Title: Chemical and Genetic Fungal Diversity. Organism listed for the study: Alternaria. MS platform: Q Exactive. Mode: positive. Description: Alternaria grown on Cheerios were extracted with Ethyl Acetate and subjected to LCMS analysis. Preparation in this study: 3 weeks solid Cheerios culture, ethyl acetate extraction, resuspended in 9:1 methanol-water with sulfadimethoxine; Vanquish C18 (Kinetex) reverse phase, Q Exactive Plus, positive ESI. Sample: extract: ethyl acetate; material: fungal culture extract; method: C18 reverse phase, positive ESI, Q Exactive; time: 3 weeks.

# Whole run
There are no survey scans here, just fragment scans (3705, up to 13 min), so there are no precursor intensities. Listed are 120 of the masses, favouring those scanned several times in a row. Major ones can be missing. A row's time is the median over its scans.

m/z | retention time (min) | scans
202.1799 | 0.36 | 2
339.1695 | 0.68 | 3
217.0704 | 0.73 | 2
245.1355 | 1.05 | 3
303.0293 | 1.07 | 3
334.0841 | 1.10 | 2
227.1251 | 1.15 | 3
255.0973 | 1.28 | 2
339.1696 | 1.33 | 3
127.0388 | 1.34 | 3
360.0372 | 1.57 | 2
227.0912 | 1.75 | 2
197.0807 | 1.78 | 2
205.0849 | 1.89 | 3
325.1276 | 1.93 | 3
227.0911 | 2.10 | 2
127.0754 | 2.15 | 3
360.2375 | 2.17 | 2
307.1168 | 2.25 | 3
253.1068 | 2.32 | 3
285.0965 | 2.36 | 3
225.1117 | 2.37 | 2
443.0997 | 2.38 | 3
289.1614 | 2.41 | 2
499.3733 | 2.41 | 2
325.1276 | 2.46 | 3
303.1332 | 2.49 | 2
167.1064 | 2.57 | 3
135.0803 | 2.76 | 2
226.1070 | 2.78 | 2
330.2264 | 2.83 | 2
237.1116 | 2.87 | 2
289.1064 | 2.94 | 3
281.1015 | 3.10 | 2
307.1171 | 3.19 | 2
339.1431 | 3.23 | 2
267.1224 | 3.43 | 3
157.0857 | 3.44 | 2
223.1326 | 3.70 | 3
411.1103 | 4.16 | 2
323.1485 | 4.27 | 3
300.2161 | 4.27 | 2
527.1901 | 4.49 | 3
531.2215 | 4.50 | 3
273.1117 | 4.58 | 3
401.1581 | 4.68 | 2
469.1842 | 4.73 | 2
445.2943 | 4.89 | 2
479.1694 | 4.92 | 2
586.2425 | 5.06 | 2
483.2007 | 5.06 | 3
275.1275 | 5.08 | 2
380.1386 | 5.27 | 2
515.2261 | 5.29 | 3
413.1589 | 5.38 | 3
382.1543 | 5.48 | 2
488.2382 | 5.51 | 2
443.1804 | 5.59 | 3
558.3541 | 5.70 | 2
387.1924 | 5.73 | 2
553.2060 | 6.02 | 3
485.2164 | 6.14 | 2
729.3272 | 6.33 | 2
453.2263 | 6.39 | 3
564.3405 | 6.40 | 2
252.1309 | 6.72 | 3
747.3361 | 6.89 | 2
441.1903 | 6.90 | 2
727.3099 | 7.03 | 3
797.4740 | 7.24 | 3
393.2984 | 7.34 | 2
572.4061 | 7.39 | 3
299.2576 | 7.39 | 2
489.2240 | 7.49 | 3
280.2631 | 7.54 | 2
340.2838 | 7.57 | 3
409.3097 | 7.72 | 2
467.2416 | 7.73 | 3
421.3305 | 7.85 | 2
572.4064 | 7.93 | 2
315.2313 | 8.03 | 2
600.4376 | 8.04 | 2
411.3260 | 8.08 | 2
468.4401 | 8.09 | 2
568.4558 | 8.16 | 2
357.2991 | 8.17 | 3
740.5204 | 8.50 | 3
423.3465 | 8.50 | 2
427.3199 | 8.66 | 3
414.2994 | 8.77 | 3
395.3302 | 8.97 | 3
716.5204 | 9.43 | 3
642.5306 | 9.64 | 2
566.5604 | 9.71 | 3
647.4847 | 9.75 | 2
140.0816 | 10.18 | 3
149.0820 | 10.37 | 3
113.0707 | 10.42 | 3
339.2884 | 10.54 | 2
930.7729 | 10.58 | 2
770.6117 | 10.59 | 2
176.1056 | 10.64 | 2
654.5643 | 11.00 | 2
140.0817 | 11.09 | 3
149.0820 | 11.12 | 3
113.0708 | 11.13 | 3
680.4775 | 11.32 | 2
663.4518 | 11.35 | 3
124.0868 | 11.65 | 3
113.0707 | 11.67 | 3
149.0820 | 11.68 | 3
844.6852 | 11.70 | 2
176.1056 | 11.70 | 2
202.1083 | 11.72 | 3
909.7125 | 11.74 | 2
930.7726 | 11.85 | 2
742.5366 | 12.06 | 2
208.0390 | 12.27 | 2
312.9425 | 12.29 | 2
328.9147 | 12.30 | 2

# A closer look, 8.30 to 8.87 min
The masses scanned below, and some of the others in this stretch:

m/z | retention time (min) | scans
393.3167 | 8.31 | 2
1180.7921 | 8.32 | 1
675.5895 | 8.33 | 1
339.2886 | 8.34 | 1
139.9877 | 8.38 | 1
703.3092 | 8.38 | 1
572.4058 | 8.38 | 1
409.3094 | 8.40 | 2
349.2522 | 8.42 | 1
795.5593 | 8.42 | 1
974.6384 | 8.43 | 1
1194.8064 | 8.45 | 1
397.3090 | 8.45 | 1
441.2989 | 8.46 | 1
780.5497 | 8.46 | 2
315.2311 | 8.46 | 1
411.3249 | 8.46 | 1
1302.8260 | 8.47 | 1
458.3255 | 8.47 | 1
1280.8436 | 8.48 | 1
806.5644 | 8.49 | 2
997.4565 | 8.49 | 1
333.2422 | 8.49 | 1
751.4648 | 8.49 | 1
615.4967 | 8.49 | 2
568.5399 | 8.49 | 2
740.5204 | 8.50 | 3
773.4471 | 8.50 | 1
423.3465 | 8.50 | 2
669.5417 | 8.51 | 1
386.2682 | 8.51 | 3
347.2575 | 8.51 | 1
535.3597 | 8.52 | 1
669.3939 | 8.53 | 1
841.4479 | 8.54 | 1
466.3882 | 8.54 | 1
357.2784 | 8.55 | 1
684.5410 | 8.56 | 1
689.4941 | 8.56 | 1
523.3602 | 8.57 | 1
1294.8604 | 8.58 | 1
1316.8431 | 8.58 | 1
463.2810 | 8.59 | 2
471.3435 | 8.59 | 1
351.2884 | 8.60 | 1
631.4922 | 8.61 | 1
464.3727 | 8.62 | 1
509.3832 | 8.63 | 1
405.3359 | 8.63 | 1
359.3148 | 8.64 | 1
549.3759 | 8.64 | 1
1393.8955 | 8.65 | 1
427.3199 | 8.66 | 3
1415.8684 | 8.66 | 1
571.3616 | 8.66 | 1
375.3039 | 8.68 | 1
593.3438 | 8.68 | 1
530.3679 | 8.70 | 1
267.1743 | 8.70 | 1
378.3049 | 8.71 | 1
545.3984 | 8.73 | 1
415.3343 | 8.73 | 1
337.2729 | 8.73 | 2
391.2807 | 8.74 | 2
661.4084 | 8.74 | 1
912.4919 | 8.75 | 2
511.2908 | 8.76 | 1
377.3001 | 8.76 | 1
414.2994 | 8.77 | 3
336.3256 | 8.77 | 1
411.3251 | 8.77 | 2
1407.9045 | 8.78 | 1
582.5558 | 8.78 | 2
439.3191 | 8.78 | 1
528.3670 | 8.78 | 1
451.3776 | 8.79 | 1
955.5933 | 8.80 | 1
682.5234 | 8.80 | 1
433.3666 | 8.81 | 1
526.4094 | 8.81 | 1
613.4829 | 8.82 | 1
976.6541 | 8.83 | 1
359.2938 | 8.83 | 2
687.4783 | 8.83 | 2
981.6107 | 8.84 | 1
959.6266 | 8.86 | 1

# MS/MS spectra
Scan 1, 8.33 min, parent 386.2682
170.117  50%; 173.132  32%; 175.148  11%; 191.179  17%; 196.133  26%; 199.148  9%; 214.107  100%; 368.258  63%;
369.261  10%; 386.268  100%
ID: C24H36NO3+; most likely C24H35NO3 as [M+H]+. No structure assigned. Estimated probability 0.92.
Peaks: 170.117 = C9H16NO2+; 173.132 = C13H17+; 175.148 = C13H19+; 191.179 = C14H23+; 196.133 = C11H18NO2+; 199.148 = C15H19+; 368.258 = C24H34NO2+; 386.268 = precursor

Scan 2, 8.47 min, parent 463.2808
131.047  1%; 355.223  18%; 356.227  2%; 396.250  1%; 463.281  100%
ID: C28H40NaO4+; most likely C28H40O4 as [M+Na]+. No structure assigned. Estimated probability 0.76.
Ranked candidates for C28H40O4 [M+Na]+: Jiangxienone, CC(C)C(C)C=CC(C)C1CCC2C(=CC(=O)OC3(C)CCC=CC3=O)C(=O)CCC21C (0.48); none of these (0.52)
Peaks: 131.047 = C7H8NaO+; 355.223 = C21H32NaO3+; 463.281 = precursor

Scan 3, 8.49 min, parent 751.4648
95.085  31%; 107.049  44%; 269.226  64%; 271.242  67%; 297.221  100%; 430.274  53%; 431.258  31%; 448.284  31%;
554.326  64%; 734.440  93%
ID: Precursor loses NH3 to 734.440. By mass alone: 107.049 C7H7O+, 95.085 C7H11+. Candidate ion formulas, none certain: C47H63N2O6+ 0.17.

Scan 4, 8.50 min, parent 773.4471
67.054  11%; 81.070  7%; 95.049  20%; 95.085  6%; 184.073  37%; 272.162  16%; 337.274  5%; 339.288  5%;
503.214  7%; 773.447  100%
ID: By mass alone: 95.085 C7H11+, 95.049 C6H7O+, 81.070 C6H9+, 67.054 C5H7+.

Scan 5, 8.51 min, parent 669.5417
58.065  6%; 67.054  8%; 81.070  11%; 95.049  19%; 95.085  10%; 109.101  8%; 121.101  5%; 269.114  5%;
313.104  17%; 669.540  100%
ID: By mass alone: 121.101 C9H13+, 109.101 C8H13+, 95.085 C7H11+, 95.049 C6H7O+, 81.070 C6H9+, 67.054 C5H7+, 58.065 C3H8N+.

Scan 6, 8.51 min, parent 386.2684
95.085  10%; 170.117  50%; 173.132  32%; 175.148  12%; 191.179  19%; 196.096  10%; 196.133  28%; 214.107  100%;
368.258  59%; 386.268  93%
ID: C24H36NO3+; most likely C24H35NO3 as [M+H]+. No structure assigned. Estimated probability 0.92.
Peaks: 95.085 = C7H11+; 170.117 = C9H16NO2+; 173.132 = C13H17+; 175.148 = C13H19+; 191.179 = C14H23+; 196.096 = C10H14NO3+; 196.133 = C11H18NO2+; 368.258 = C24H34NO2+; 386.268 = precursor

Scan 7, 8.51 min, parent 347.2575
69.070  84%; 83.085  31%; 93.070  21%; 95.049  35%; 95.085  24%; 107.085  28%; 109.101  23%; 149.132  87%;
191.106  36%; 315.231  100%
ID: C22H35O3+; most likely C22H34O3 as [M+H]+. No structure assigned. Estimated probability 0.82.
Ranked candidates for C22H34O3 [M+H]+: Volemolide, COC12CCC3(C)C(CCC3C(C)C=CC(C)C(C)C)C1=CC(=O)O2 (0.43); COC(=O)C1=CC(=O)CCC2(C)C1CCC2C(C)C=CC(C)C(C)C (0.06); Demethylincisterol A5, CC(=CC(C)C1CCC2C3=CC(=O)OC3(O)CCC21C)C(C)C(C)C (0.04); none of these (0.47)
Peaks: 69.070 = C5H9+; 83.085 = C6H11+; 93.070 = C7H9+; 95.049 = C6H7O+; 95.085 = C7H11+; 107.085 = C8H11+; 109.101 = C8H13+; 149.132 = C11H17+; 191.106 = C12H15O2+; 315.231 = C21H31O2+

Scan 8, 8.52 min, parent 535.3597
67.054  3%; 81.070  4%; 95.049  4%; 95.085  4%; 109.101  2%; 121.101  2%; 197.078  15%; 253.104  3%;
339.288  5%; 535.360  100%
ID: By mass alone: 121.101 C9H13+, 109.101 C8H13+, 95.085 C7H11+, 95.049 C6H7O+, 81.070 C6H9+, 67.054 C5H7+. Candidate ion formulas, none certain: C29H52NaO7+ 0.28.

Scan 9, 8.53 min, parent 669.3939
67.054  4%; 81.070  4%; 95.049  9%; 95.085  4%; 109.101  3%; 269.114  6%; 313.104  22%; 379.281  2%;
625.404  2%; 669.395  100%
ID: Tentative composition C37H58NaO9+. Estimated probability 0.65.
Peaks: 67.054 = C5H7+; 81.070 = C6H9+; 95.049 = C6H7O+; 95.085 = C7H11+; 109.101 = C8H13+; 269.114 = C15H18NaO3+; 313.104 = C16H18NaO5+; 379.281 = C21H40NaO4+; 625.404 = C36H58NaO7+; 669.395 = precursor

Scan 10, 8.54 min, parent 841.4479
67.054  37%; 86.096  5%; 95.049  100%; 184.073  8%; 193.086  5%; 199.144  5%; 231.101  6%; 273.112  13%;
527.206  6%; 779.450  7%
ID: By mass alone: 95.049 C6H7O+, 67.054 C5H7+.

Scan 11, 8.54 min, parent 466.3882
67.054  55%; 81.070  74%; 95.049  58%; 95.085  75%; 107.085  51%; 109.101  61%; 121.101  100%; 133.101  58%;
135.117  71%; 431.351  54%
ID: A weak lead: MG 25:4, C28H48O4, [M+NH4]+. Estimated probability 0.51.
Peaks: 67.054 = C5H7+; 81.070 = C6H9+; 95.049 = C6H7O+; 95.085 = C7H11+; 107.085 = C8H11+; 109.101 = C8H13+; 121.101 = C9H13+; 133.101 = C10H13+; 135.117 = C10H15+; 431.351 = C28H47O3+

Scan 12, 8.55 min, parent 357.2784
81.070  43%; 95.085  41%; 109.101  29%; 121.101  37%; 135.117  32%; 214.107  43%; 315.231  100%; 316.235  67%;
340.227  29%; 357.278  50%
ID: Tentative composition C24H37O2+. Estimated probability 0.78.
Peaks: 81.070 = C6H9+; 95.085 = C7H11+; 109.101 = C8H13+; 121.101 = C9H13+; 135.117 = C10H15+; 315.231 = C21H31O2+; 357.278 = precursor

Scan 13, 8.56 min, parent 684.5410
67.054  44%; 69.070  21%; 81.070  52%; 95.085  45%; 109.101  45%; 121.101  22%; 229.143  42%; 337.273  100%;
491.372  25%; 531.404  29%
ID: Tentative composition C39H74NO8+. This scan alone may not settle the call. Estimated probability 0.68.
Peaks: 67.054 = C5H7+; 69.070 = C5H9+; 81.070 = C6H9+; 95.085 = C7H11+; 109.101 = C8H13+; 121.101 = C9H13+; 229.143 = C12H21O4+; 337.273 = C21H37O3+

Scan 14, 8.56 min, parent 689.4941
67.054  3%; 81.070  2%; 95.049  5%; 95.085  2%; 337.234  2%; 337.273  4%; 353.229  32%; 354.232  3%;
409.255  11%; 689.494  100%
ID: Tentative composition C39H70NaO8+. This ion alone may not settle the call. Estimated probability 0.70.
Peaks: 67.054 = C5H7+; 81.070 = C6H9+; 95.049 = C6H7O+; 95.085 = C7H11+; 337.234 = C18H34NaO4+; 337.273 = C21H37O3+; 353.229 = C18H34NaO5+; 409.255 = C21H38NaO6+; 689.494 = precursor

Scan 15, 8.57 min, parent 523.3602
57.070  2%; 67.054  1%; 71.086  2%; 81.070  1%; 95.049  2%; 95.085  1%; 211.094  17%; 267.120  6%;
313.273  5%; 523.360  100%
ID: Tentative composition C28H52NaO7+.
Peaks: 57.070 = C4H9+; 67.054 = C5H7+; 71.086 = C5H11+; 81.070 = C6H9+; 95.049 = C6H7O+; 95.085 = C7H11+; 211.094 = C9H16NaO4+; 267.120 = C12H20NaO5+; 313.273 = C19H37O3+; 523.360 = precursor

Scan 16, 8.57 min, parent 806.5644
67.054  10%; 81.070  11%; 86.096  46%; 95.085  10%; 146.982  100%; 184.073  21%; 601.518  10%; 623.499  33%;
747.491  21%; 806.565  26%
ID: C44H82NNaO8P+; most likely C44H82NO8P as [M+Na]+. No structure assigned. Estimated probability 0.84. Class: Glycerophospholipids.
Peaks: 67.054 = C5H7+; 81.070 = C6H9+; 86.096 = C5H12N+; 95.085 = C7H11+; 146.982 = C2H5NaO4P+; 747.491 = C41H73NaO8P+; 806.565 = precursor

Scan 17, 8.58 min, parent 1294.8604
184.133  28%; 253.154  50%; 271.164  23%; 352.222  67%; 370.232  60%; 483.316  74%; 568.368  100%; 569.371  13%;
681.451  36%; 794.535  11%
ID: Not annotated.

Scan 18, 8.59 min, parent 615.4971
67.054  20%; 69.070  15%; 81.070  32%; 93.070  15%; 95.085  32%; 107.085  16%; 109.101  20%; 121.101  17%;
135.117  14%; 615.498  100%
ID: By mass alone: 135.117 C10H15+, 121.101 C9H13+, 109.101 C8H13+, 107.085 C8H11+, 95.085 C7H11+, 93.070 C7H9+, 81.070 C6H9+, 69.070 C5H9+, 67.054 C5H7+.

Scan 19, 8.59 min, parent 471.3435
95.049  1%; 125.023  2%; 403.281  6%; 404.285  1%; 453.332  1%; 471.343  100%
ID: Appears at about the same time as scan 11, and together they fit one molecule, C28H48O4, as [M+NH4]+ there and [M+Na]+ here. That would make the ion C28H48NaO4+.
Peaks: 95.049 = C6H7O+; 125.023 = C6H5O3+; 403.281 = C23H40NaO4+; 453.332 = C28H46NaO3+; 471.343 = precursor

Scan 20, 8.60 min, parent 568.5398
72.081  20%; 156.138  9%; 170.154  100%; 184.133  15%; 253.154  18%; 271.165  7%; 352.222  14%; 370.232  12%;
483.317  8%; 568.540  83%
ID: Candidate ion formulas, none certain: C34H70N3O3+ 0.82. If right, neutral C34H69N3O3, [M+H]+. If C34H70N3O3+: peaks explained: 184.133 C10H18NO2+, 170.154 C10H20NO+, 156.138 C9H18NO+, 72.081 C4H10N+.

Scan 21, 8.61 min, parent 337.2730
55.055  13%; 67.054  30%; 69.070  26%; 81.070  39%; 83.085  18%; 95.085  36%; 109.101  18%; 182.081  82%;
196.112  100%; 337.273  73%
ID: Ion formula C21H37O3+; adduct and structure open. Estimated probability 0.93.
Peaks: 55.055 = C4H7+; 67.054 = C5H7+; 69.070 = C5H9+; 81.070 = C6H9+; 83.085 = C6H11+; 95.085 = C7H11+; 109.101 = C8H13+; 337.273 = precursor

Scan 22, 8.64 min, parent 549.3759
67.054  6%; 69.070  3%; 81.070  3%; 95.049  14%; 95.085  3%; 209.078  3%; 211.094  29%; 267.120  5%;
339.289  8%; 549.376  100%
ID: Tentative composition C30H54NaO7+.
Peaks: 67.054 = C5H7+; 69.070 = C5H9+; 81.070 = C6H9+; 95.049 = C6H7O+; 95.085 = C7H11+; 209.078 = C9H14NaO4+; 211.094 = C9H16NaO4+; 267.120 = C12H20NaO5+; 339.289 = C21H39O3+; 549.376 = precursor

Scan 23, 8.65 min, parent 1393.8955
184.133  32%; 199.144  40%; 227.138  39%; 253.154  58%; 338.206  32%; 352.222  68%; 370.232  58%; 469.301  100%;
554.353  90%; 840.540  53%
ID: Unknown.

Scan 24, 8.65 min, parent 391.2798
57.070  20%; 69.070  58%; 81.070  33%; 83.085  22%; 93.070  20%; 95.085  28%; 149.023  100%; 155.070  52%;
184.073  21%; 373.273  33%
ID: By mass alone: 155.070 C8H11O3+, 95.085 C7H11+, 93.070 C7H9+, 83.085 C6H11+, 81.070 C6H9+, 69.070 C5H9+, 57.070 C4H9+.

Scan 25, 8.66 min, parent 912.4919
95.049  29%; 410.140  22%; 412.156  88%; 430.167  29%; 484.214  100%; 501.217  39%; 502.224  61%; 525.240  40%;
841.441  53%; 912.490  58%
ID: By mass alone: 95.049 C6H7O+.

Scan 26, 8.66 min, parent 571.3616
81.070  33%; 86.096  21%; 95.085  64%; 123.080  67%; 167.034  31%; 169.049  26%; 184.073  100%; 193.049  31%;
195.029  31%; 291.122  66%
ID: By mass alone: 169.049 C8H9O4+, 123.080 C8H11O+, 95.085 C7H11+, 86.096 C5H12N+, 81.070 C6H9+.

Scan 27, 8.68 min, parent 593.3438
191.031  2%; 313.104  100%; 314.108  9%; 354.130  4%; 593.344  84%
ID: C34H50NaO7+; most likely C34H50O7 as [M+Na]+. No structure assigned. Estimated probability 0.82.
Peaks: 313.104 = C16H18NaO5+; 593.344 = precursor

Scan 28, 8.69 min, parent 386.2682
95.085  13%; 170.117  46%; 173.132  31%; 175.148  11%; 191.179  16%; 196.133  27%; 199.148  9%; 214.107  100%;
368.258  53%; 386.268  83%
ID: C24H36NO3+; most likely C24H35NO3 as [M+H]+. No structure assigned. Estimated probability 0.91.
Peaks: 95.085 = C7H11+; 170.117 = C9H16NO2+; 173.132 = C13H17+; 175.148 = C13H19+; 191.179 = C14H23+; 196.133 = C11H18NO2+; 199.148 = C15H19+; 368.258 = C24H34NO2+; 386.268 = precursor

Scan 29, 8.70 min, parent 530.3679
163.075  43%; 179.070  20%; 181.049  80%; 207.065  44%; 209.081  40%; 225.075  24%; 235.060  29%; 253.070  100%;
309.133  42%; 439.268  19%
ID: C28H52NO8+; most likely C28H48O8 as [M+NH4]+. No structure assigned. Estimated probability 0.87.
Peaks: 163.075 = C10H11O2+; 179.070 = C10H11O3+; 181.049 = C9H9O4+; 207.065 = C11H11O4+; 209.081 = C11H13O4+; 225.075 = C11H13O5+; 235.060 = C12H11O5+; 253.070 = C12H13O6+

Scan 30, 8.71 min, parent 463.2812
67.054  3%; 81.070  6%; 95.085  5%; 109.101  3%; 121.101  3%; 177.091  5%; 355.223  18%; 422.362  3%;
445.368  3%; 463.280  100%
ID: C28H40NaO4+; most likely C28H40O4 as [M+Na]+. No structure assigned. This scan alone may not settle the call. Estimated probability 0.81.
Ranked candidates for C28H40O4 [M+Na]+: Jiangxienone, CC(C)C(C)C=CC(C)C1CCC2C(=CC(=O)OC3(C)CCC=CC3=O)C(=O)CCC21C (0.25); CCCCCC=CCC1OC1C=CC(CC=CCCCC(=O)OC)OCc1ccccc1 (0.05); C=CC1(C)CC(O)C2(C)C(C)CCC3(CCC(=O)C32)C(C)C1OCOCc1ccccc1 (0.03); none of these (0.67)
Peaks: 67.054 = C5H7+; 81.070 = C6H9+; 95.085 = C7H11+; 109.101 = C8H13+; 121.101 = C9H13+; 177.091 = C11H13O2+; 355.223 = C21H32NaO3+; 463.280 = precursor

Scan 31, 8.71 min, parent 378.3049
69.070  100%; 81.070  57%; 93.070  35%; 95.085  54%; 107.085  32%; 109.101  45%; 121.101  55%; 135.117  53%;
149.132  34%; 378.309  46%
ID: By mass alone: 149.132 C11H17+, 135.117 C10H15+, 121.101 C9H13+, 109.101 C8H13+, 107.085 C8H11+, 95.085 C7H11+, 93.070 C7H9+, 81.070 C6H9+, 69.070 C5H9+.

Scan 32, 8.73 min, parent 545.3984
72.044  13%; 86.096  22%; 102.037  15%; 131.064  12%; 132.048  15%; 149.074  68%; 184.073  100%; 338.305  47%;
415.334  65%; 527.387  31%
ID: Precursor loses H2O to 527.387. By mass alone: 86.096 C5H12N+, 72.044 C3H6NO+. Candidate ion formulas, none certain: C29H57N2O5S+ 0.20.

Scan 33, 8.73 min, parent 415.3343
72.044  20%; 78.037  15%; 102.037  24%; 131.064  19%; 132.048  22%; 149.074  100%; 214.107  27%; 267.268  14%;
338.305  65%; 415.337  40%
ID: Tentative composition C23H47N2O2S+. Estimated probability 0.68.
Ranked candidates for C23H46N2O2S [M+H]+: CCCCCCCCCCCCCCCCCC(=O)NCCC(=O)NCCS (in silico) (0.13); none of these (0.87)
Peaks: 72.044 = C3H6NO+; 78.037 = C2H8NS+; 102.037 = C4H8NS+; 131.064 = C5H11N2S+; 132.048 = C5H10NOS+; 149.074 = C5H13N2OS+; 267.268 = C18H35O+; 338.305 = C21H40NO2+; 415.337 = precursor

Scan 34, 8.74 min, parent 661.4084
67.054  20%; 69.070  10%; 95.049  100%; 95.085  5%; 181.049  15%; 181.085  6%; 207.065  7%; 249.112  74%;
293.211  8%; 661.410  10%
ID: Candidate ion formulas, none certain: C41H57O7+ 0.75. If right, neutral C41H56O7, [M+H]+. If C41H57O7+: peaks explained: 293.211 C18H29O3+, 249.112 C14H17O4+, 207.065 C11H11O4+, 181.085 C10H13O3+, 181.049 C9H9O4+, 95.085 C7H11+, 95.049 C6H7O+, 69.070 C5H9+, 67.054 C5H7+.

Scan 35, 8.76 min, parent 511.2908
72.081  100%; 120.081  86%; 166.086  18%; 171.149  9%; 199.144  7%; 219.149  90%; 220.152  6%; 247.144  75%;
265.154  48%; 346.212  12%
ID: Tentatively Bilaid A, CC(C)C(NC(=O)C(N)Cc1ccccc1)C(=O)NC(C(=O)NC(Cc1ccccc1)C(=O)O)C(C)C or a related isomer (C28H38N4O5, [M+H]+). Estimated probability 0.53.
Ranked candidates for C28H38N4O5 [M+H]+: Bilaid A, CC(C)C(NC(=O)C(N)Cc1ccccc1)C(=O)NC(C(=O)NC(Cc1ccccc1)C(=O)O)C(C)C (0.42); none of these (0.58)
Peaks: 72.081 = C4H10N+; 120.081 = C8H10N+; 166.086 = C9H12NO2+; 171.149 = C9H19N2O+; 199.144 = C10H19N2O2+; 219.149 = C13H19N2O+; 247.144 = C14H19N2O2+; 265.154 = C14H21N2O3+; 346.212 = C19H28N3O3+

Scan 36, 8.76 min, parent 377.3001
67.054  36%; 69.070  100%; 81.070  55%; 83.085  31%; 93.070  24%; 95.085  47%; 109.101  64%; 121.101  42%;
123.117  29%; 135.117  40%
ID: By mass alone: 135.117 C10H15+, 123.117 C9H15+, 121.101 C9H13+, 109.101 C8H13+, 95.085 C7H11+, 93.070 C7H9+, 83.085 C6H11+, 81.070 C6H9+, 69.070 C5H9+, 67.054 C5H7+.

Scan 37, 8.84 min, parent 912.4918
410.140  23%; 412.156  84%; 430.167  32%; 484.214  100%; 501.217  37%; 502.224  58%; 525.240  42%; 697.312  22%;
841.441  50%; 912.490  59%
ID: No annotation.

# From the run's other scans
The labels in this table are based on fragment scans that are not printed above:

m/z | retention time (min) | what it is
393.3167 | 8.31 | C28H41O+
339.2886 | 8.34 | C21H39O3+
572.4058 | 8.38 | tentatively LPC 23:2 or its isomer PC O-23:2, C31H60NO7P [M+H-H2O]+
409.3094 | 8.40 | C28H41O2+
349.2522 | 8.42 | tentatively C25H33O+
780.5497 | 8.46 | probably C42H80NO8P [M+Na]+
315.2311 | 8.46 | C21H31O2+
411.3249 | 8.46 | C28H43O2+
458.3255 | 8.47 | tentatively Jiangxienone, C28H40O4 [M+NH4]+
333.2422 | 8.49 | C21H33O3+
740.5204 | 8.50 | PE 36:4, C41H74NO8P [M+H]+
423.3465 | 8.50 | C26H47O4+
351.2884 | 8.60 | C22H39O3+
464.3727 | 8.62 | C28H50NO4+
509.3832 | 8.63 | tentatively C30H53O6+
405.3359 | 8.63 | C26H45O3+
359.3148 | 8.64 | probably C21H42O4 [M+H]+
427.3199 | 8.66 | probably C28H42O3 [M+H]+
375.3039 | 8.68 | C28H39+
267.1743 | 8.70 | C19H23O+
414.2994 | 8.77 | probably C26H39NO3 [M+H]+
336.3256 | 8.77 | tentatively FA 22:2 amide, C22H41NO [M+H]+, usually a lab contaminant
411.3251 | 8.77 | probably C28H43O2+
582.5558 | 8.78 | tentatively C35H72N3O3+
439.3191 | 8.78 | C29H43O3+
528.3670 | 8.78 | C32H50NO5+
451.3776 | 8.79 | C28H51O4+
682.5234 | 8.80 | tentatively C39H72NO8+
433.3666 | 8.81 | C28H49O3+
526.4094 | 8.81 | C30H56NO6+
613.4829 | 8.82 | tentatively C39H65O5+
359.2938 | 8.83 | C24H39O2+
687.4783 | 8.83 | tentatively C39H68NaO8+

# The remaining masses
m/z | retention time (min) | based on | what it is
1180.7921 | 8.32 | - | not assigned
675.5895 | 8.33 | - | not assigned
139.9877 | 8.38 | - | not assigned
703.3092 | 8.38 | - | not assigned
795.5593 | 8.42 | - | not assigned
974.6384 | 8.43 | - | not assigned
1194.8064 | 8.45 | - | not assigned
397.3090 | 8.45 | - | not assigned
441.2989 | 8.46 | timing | probably [M+H]+ of the molecule that gives 458.3255 (tentatively Jiangxienone)
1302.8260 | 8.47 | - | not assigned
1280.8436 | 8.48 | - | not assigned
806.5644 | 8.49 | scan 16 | probably C44H82NO8P [M+Na]+
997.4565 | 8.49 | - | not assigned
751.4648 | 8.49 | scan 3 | not assigned
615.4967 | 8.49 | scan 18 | not assigned
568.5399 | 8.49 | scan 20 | not assigned
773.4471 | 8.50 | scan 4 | not assigned
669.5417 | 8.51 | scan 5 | not assigned
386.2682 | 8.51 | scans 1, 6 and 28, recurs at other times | probably C24H35NO3 [M+H]+ (perhaps background, or a peak's tail)
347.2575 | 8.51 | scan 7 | probably C22H34O3 [M+H]+
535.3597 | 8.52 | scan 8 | not assigned
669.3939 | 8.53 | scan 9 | tentatively C37H58NaO9+
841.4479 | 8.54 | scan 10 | not assigned
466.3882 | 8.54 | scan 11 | tentatively MG 25:4, C28H48O4 [M+NH4]+
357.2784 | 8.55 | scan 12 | tentatively C24H37O2+
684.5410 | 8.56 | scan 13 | tentatively C39H74NO8+
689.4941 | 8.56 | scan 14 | tentatively C39H70NaO8+
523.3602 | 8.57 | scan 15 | tentatively C28H52NaO7+
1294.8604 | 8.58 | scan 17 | not assigned
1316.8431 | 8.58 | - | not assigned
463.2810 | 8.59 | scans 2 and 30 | probably C28H40O4 [M+Na]+
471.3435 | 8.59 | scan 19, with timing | probably [M+Na]+ of the molecule that gives 466.3882 (tentatively MG 25:4)
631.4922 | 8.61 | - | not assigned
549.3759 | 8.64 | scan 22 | tentatively C30H54NaO7+
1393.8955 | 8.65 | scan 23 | not assigned
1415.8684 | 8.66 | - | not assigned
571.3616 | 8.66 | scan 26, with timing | probably [M+H]+ of the molecule that gives 593.3438 (C34H50O7)
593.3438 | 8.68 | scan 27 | probably C34H50O7 [M+Na]+
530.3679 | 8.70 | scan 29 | probably C28H48O8 [M+NH4]+
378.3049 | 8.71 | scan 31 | not assigned
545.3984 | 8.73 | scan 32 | not assigned
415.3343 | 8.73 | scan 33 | tentatively C23H47N2O2S+
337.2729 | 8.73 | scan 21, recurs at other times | C21H37O3+ (perhaps background, or a peak's tail)
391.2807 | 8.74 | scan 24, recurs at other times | not assigned (perhaps background, or a peak's tail)
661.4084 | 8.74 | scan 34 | not assigned
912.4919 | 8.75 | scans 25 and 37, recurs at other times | not assigned (perhaps background, or a peak's tail)
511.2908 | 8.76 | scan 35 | tentatively Bilaid A or an isomer, C28H38N4O5 [M+H]+
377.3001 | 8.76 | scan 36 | not assigned
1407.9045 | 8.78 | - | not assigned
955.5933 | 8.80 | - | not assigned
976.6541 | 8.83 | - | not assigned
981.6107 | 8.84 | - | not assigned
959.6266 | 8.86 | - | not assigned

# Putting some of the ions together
- At 8.47 min, 2 masses probably come from one molecule, tentatively Jiangxienone (C28H40O4): 458.3255 [M+NH4]+ and 441.2989 [M+H]+.
- At 8.54 min, 2 masses probably come from one molecule, tentatively MG 25:4 (C28H48O4): 466.3882 [M+NH4]+ and 471.3435 [M+Na]+.
- At 8.68 min, 2 masses probably come from one molecule, C34H50O7: 593.3438 [M+Na]+ and 571.3616 [M+H]+.